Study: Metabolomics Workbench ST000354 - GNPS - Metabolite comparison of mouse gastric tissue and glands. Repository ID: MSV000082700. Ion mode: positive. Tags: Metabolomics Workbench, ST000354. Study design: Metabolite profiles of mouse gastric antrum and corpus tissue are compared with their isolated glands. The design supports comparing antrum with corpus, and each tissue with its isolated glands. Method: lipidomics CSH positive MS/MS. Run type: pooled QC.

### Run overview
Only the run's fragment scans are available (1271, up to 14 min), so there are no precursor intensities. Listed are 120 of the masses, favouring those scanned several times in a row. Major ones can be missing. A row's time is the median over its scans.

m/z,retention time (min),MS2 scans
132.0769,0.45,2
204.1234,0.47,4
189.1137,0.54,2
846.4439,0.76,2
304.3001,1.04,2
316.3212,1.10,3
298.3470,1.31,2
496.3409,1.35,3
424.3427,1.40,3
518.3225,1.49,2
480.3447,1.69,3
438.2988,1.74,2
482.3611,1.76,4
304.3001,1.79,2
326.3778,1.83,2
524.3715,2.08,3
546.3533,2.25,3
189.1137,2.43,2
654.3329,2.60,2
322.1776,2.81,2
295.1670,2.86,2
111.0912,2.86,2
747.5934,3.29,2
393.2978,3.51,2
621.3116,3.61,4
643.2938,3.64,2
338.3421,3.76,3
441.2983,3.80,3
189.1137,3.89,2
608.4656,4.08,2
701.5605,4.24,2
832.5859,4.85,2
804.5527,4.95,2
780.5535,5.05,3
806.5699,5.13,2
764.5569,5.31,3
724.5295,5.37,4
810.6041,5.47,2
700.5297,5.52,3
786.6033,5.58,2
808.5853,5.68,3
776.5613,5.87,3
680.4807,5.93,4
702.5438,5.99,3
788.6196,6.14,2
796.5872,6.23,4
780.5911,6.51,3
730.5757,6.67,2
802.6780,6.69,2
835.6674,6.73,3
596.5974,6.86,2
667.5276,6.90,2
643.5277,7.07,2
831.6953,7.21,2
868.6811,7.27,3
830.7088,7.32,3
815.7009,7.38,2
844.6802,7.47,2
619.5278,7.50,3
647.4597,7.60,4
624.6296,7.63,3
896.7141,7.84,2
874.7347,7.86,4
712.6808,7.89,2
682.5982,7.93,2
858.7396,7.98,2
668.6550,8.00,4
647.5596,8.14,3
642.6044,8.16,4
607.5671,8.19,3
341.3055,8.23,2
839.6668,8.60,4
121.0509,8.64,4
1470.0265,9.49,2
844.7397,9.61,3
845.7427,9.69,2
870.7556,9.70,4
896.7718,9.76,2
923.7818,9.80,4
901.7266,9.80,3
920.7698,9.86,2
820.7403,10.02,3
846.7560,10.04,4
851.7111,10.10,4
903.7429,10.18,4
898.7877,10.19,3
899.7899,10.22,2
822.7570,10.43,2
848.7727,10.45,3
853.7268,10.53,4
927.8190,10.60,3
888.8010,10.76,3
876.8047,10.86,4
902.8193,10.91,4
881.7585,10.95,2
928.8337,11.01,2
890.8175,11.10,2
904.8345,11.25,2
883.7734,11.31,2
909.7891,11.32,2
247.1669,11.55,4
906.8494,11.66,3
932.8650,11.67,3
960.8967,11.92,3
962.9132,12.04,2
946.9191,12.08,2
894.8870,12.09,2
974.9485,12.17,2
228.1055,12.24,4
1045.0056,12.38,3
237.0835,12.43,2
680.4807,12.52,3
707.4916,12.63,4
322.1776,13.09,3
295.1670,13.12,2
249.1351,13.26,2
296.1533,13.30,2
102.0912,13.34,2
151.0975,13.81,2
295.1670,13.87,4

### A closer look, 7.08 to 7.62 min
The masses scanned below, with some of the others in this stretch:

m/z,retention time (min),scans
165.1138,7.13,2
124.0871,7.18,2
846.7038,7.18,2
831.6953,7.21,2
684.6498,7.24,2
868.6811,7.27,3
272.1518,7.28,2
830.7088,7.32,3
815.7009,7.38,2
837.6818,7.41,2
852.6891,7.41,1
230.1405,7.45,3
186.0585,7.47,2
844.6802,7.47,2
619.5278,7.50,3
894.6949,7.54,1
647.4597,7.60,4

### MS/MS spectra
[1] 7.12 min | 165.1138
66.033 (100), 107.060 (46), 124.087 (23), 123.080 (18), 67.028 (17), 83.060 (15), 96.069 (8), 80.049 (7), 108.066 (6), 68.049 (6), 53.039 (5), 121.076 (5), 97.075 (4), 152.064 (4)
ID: Ion C8H13N4+, likely [M+H]+ of C8H12N4; structure open.
Ranked candidates for C8H12N4 [M+H]+:
N-[(E)-ethylideneamino]-4,6-dimethylpyrimidin-2-amine, CC=NNc1nc(C)cc(C)n1 (0.06)
N-[(Z)-ethylideneamino]-2,6-dimethylpyrimidin-4-amine, CC=NNc1cc(C)nc(C)n1 (0.04)
N'-(4,6-dimethylpyrimidin-2-yl)ethanimidamide, CC(N)=Nc1nc(C)cc(C)n1 (0.03)
none of these (0.87)
Peak assignments:
m/z 124.087 C6H10N3+
m/z 121.076 C7H9N2+
m/z 107.060 C6H7N2+
m/z 83.060 C4H7N2+
m/z 80.049 C5H6N+
m/z 68.049 C4H6N+
m/z 67.028 C3H3N2+
m/z 66.033 C4H4N+
m/z 53.039 C4H5+

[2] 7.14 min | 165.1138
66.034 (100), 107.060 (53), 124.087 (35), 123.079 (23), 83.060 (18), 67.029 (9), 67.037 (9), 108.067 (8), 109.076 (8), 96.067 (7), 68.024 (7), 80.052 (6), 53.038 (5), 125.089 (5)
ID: Ion formula C8H13N4+; adduct and structure open.
Peak assignments:
m/z 124.087 C6H10N3+
m/z 123.079 C6H9N3+•
m/z 109.076 C6H9N2+
m/z 107.060 C6H7N2+
m/z 83.060 C4H7N2+
m/z 67.029 C3H3N2+
m/z 66.034 C4H4N+
m/z 53.038 C4H5+

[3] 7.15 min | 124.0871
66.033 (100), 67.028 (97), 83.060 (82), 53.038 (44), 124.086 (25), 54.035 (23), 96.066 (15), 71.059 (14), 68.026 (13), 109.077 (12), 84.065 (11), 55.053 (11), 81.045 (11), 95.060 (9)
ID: Ion formula C6H10N3+; adduct and structure open.
Peak assignments:
m/z 124.086 precursor
m/z 95.060 C5H7N2+
m/z 83.060 C4H7N2+
m/z 81.045 C4H5N2+
m/z 71.059 C3H7N2+
m/z 67.028 C3H3N2+
m/z 66.033 C4H4N+
m/z 54.035 C3H4N+
m/z 53.038 C4H5+

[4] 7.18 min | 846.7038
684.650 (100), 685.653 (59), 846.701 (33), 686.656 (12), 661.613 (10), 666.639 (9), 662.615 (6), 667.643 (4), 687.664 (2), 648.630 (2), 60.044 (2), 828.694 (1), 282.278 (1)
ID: [M+H]+ of HexCer 42:0;O4, C48H95NO10.
Peak assignments:
m/z 846.701 precursor
m/z 684.650 C42H86NO5+
m/z 666.639 C42H84NO4+

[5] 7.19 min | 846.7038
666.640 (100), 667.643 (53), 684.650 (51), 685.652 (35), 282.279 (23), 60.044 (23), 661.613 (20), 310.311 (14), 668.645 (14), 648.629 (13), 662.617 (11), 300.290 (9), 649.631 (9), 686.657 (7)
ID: Ion C48H96NO10+, likely [M+H]+ of C48H95NO10; structure open.
Peak assignments:
m/z 684.650 C42H86NO5+
m/z 666.640 C42H84NO4+
m/z 648.629 C42H82NO3+
m/z 300.290 C18H38NO2+
m/z 282.279 C18H36NO+
m/z 60.044 C2H6NO+

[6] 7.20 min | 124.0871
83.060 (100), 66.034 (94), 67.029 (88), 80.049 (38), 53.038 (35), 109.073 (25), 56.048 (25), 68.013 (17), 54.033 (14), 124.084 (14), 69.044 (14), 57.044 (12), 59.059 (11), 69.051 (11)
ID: Ion formula C6H10N3+; adduct and structure open. Likely class: Diazines.
Peak assignments:
m/z 83.060 C4H7N2+
m/z 80.049 C5H6N+
m/z 69.044 C3H5N2+
m/z 67.029 C3H3N2+
m/z 66.034 C4H4N+
m/z 59.059 C2H7N2+
m/z 57.044 C2H5N2+
m/z 54.033 C3H4N+
m/z 53.038 C4H5+

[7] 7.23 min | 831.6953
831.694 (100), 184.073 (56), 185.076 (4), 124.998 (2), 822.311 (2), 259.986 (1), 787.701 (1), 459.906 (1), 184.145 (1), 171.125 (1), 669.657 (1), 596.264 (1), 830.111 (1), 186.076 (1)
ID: Likely the lipid SM 42:1;O3 (C47H95N2O7P, [M+H]+). This ion alone may not settle the call.
Peak assignments:
m/z 831.694 precursor
m/z 184.073 C5H15NO4P+

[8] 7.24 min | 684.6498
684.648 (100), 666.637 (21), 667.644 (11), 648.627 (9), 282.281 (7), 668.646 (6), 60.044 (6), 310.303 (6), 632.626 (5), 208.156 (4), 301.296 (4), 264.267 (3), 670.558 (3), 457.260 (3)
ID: Likely the lipid Cer 42:0;O4 (C42H85NO5, [M+H]+).
Peak assignments:
m/z 684.648 precursor
m/z 666.637 C42H84NO4+
m/z 648.627 C42H82NO3+
m/z 60.044 C2H6NO+

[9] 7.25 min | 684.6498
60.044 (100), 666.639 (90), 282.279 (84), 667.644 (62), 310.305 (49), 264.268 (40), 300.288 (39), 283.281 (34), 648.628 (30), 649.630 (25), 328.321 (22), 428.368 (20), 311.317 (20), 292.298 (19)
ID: Ion formula C42H86NO5+; adduct and structure open.
Peak assignments:
m/z 666.639 C42H84NO4+
m/z 648.628 C42H82NO3+
m/z 328.321 C20H42NO2+
m/z 300.288 C18H38NO2+
m/z 292.298 C20H38N+
m/z 282.279 C18H36NO+
m/z 264.268 C18H34N+
m/z 60.044 C2H6NO+

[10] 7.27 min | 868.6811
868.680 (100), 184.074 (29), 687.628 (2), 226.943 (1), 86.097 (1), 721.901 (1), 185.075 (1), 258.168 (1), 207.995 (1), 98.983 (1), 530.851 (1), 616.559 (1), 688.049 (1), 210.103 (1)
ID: [M+H]+ of PC 42:3, C50H94NO8P (rule-based lipid annotation).
Peak assignments:
m/z 868.680 precursor
m/z 687.628 C45H83O4+
m/z 86.097 C5H12N+

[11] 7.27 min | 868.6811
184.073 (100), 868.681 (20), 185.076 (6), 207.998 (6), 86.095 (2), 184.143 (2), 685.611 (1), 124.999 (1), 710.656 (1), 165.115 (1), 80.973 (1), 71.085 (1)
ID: [M+H]+ of PC 42:3, C50H94NO8P (rule-based lipid annotation). Only the total of carbons and double bonds is known.
Peak assignments:
m/z 868.681 precursor
m/z 184.073 C5H15NO4P+

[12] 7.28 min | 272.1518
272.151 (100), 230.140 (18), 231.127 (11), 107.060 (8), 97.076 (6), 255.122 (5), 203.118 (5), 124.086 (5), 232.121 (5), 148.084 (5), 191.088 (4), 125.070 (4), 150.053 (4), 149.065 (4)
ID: Losses from the precursor: C2H2O to 230.140. Low-mass fragments fit 124.086 C6H10N3+, 107.060 C6H7N2+, 97.076 C5H9N2+. No confident formula. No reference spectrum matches.

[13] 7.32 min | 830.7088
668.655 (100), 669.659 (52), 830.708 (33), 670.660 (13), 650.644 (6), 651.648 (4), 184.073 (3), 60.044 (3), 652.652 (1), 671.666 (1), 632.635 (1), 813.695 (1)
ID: A weak lead: HexCer 42:0;O3, C48H95NO9, [M+H]+.
Peak assignments:
m/z 830.708 precursor
m/z 668.655 C42H86NO4+
m/z 650.644 C42H84NO3+

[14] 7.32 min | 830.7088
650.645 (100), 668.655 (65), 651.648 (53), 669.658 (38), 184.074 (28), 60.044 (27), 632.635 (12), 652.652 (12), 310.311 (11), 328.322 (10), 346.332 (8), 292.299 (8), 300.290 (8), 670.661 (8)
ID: Ion C48H96NO9+, likely [M+H]+ of C48H95NO9; structure open. Likely class: Fatty Acyls.
Peak assignments:
m/z 668.655 C42H86NO4+
m/z 650.645 C42H84NO3+
m/z 632.635 C42H82NO2+
m/z 328.322 C20H42NO2+
m/z 310.311 C20H40NO+
m/z 300.290 C18H38NO2+
m/z 292.299 C20H38N+
m/z 60.044 C2H6NO+

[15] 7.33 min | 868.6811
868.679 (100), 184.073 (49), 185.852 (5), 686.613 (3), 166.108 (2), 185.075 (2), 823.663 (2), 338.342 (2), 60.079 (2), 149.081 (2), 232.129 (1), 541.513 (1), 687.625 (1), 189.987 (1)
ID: phosphatidylcholine; PC 42:3; C50H94NO8P; [M+H]+. Sum composition; the individual chains are not resolved.
Peak assignments:
m/z 868.679 precursor
m/z 184.073 C5H15NO4P+

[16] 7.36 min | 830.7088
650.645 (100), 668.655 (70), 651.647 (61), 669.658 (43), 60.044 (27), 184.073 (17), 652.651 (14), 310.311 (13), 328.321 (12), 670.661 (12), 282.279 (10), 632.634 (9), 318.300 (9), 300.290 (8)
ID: Ion C48H96NO9+, likely [M+H]+ of C48H95NO9; structure open.
Peak assignments:
m/z 668.655 C42H86NO4+
m/z 650.645 C42H84NO3+
m/z 632.634 C42H82NO2+
m/z 328.321 C20H42NO2+
m/z 318.300 C18H40NO3+
m/z 310.311 C20H40NO+
m/z 300.290 C18H38NO2+
m/z 282.279 C18H36NO+
m/z 60.044 C2H6NO+

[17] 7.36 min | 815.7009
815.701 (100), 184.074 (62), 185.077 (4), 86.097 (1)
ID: Ion C47H96N2O6P+, likely [M+H]+ of C47H95N2O6P; structure open.
Peak assignments:
m/z 815.701 precursor
m/z 184.074 C5H15NO4P+

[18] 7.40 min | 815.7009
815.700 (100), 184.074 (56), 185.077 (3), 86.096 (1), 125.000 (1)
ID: Ion C47H96N2O6P+, likely [M+H]+ of C47H95N2O6P; structure open. Likely class: Sphingolipids.
Peak assignments:
m/z 815.700 precursor
m/z 184.074 C5H15NO4P+

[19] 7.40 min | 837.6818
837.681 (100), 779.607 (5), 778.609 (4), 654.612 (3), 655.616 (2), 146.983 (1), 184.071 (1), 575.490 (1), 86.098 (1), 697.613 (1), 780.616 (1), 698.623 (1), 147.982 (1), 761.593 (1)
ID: Comes out with scan 17, and the two masses fit one molecule, C47H95N2O6P, as [M+H]+ there and [M+Na]+ here. The ion is then C47H95N2NaO6P+.

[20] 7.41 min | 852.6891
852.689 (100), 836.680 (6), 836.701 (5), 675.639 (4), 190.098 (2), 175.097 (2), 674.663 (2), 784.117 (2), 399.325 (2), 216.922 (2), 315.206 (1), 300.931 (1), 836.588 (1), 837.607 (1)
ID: Tentative composition C48H95NNaO9+. This ion alone may not settle the call.

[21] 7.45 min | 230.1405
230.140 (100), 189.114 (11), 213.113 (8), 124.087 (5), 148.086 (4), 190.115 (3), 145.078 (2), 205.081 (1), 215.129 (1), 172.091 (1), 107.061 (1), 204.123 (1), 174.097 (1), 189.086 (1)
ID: Tentative composition C12H16N5+.
Peak assignments:
m/z 230.140 precursor
m/z 213.113 C12H13N4+
m/z 204.123 C10H14N5+
m/z 189.114 C10H13N4+
m/z 148.086 C8H10N3+
m/z 124.087 C6H10N3+

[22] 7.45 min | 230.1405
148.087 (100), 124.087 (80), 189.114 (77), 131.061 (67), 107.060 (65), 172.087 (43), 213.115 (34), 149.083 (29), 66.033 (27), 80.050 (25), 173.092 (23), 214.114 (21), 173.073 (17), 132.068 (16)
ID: Tentative composition C12H16N5+.
Peak assignments:
m/z 189.114 C10H13N4+
m/z 172.087 C10H10N3+
m/z 148.087 C8H10N3+
m/z 132.068 C8H8N2+•
m/z 131.061 C8H7N2+
m/z 124.087 C6H10N3+
m/z 107.060 C6H7N2+
m/z 80.050 C5H6N+
m/z 66.033 C4H4N+

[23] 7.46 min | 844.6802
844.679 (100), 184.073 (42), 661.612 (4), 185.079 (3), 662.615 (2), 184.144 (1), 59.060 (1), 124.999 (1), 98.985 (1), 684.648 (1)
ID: Level 3: PC 40:1 | C48H94NO8P | [M+H]+.
Peak assignments:
m/z 844.679 precursor
m/z 661.612 C43H81O4+
m/z 184.073 C5H15NO4P+

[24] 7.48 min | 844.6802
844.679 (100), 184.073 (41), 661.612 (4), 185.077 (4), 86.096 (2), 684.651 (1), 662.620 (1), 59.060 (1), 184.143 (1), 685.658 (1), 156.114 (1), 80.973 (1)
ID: PC 40:1, C48H94NO8P, [M+H]+; phosphatidylcholine by its class-specific fragments. Sum composition; the individual chains are not resolved.
Peak assignments:
m/z 844.679 precursor
m/z 661.612 C43H81O4+
m/z 184.073 C5H15NO4P+
m/z 86.096 C5H12N+

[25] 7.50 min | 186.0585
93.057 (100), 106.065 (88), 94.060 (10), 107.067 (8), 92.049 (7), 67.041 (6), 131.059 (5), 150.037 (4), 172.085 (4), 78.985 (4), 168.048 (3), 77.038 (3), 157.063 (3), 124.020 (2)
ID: Ion C8H12NO2S+, likely [M+H]+ of C8H11NO2S; structure open.
Peak assignments:
m/z 150.037 C8H8NS+
m/z 106.065 C7H8N+
m/z 93.057 C6H7N+•
m/z 92.049 C6H6N+
m/z 78.985 CH3O2S+

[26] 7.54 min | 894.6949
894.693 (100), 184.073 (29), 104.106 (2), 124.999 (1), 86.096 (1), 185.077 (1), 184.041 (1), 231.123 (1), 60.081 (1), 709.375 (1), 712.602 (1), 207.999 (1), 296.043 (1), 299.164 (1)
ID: phosphatidylcholine; PC 44:4; C52H96NO8P; [M+H]+.
Peak assignments:
m/z 894.693 precursor
m/z 184.073 C5H15NO4P+
m/z 124.999 C2H6O4P+
m/z 104.106 C5H14NO+
m/z 86.096 C5H12N+

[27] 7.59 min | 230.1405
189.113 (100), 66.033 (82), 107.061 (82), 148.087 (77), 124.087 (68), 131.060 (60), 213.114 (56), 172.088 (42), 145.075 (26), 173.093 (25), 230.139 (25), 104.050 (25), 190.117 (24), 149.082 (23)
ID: Ion formula C12H16N5+; adduct and structure open.
Peak assignments:
m/z 230.139 precursor
m/z 213.114 C12H13N4+
m/z 189.113 C10H13N4+
m/z 149.082 C7H9N4+
m/z 148.087 C8H10N3+
m/z 131.060 C8H7N2+
m/z 124.087 C6H10N3+
m/z 107.061 C6H7N2+
m/z 104.050 C7H6N+
m/z 66.033 C4H4N+

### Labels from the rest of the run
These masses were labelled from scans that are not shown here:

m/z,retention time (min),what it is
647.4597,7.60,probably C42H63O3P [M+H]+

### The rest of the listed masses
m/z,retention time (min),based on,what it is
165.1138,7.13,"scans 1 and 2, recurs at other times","probably C8H12N4 [M+H]+ (perhaps background, or a peak's tail)"
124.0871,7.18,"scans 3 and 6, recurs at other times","C6H10N3+ (perhaps background, or a peak's tail)"
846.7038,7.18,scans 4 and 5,"HexCer 42:0;O4, C48H95NO10 [M+H]+"
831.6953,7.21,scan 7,"likely SM 42:1;O3, C47H95N2O7P [M+H]+"
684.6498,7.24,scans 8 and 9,"likely Cer 42:0;O4, C42H85NO5 [M+H]+"
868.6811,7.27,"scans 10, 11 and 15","PC 42:3, C50H94NO8P [M+H]+"
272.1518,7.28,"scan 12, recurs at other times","unknown (perhaps background, or a peak's tail)"
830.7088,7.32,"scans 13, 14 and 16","tentatively HexCer 42:0;O3, C48H95NO9 [M+H]+"
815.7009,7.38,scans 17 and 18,probably C47H95N2O6P [M+H]+
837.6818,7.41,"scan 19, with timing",probably [M+Na]+ of the molecule that gives 815.7009 (C47H95N2O6P)
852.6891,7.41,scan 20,tentatively C48H95NNaO9+
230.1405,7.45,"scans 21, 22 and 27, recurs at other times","tentatively C12H16N5+ (perhaps background, or a peak's tail)"
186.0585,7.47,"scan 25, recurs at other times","probably C8H11NO2S [M+H]+ (perhaps background, or a peak's tail)"
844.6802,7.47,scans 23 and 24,"PC 40:1, C48H94NO8P [M+H]+"
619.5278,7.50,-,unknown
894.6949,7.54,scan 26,"PC 44:4, C52H96NO8P [M+H]+"

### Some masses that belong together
- At 7.38 min, 2 masses probably come from one molecule, C47H95N2O6P: 815.7009 [M+H]+ and 837.6818 [M+Na]+.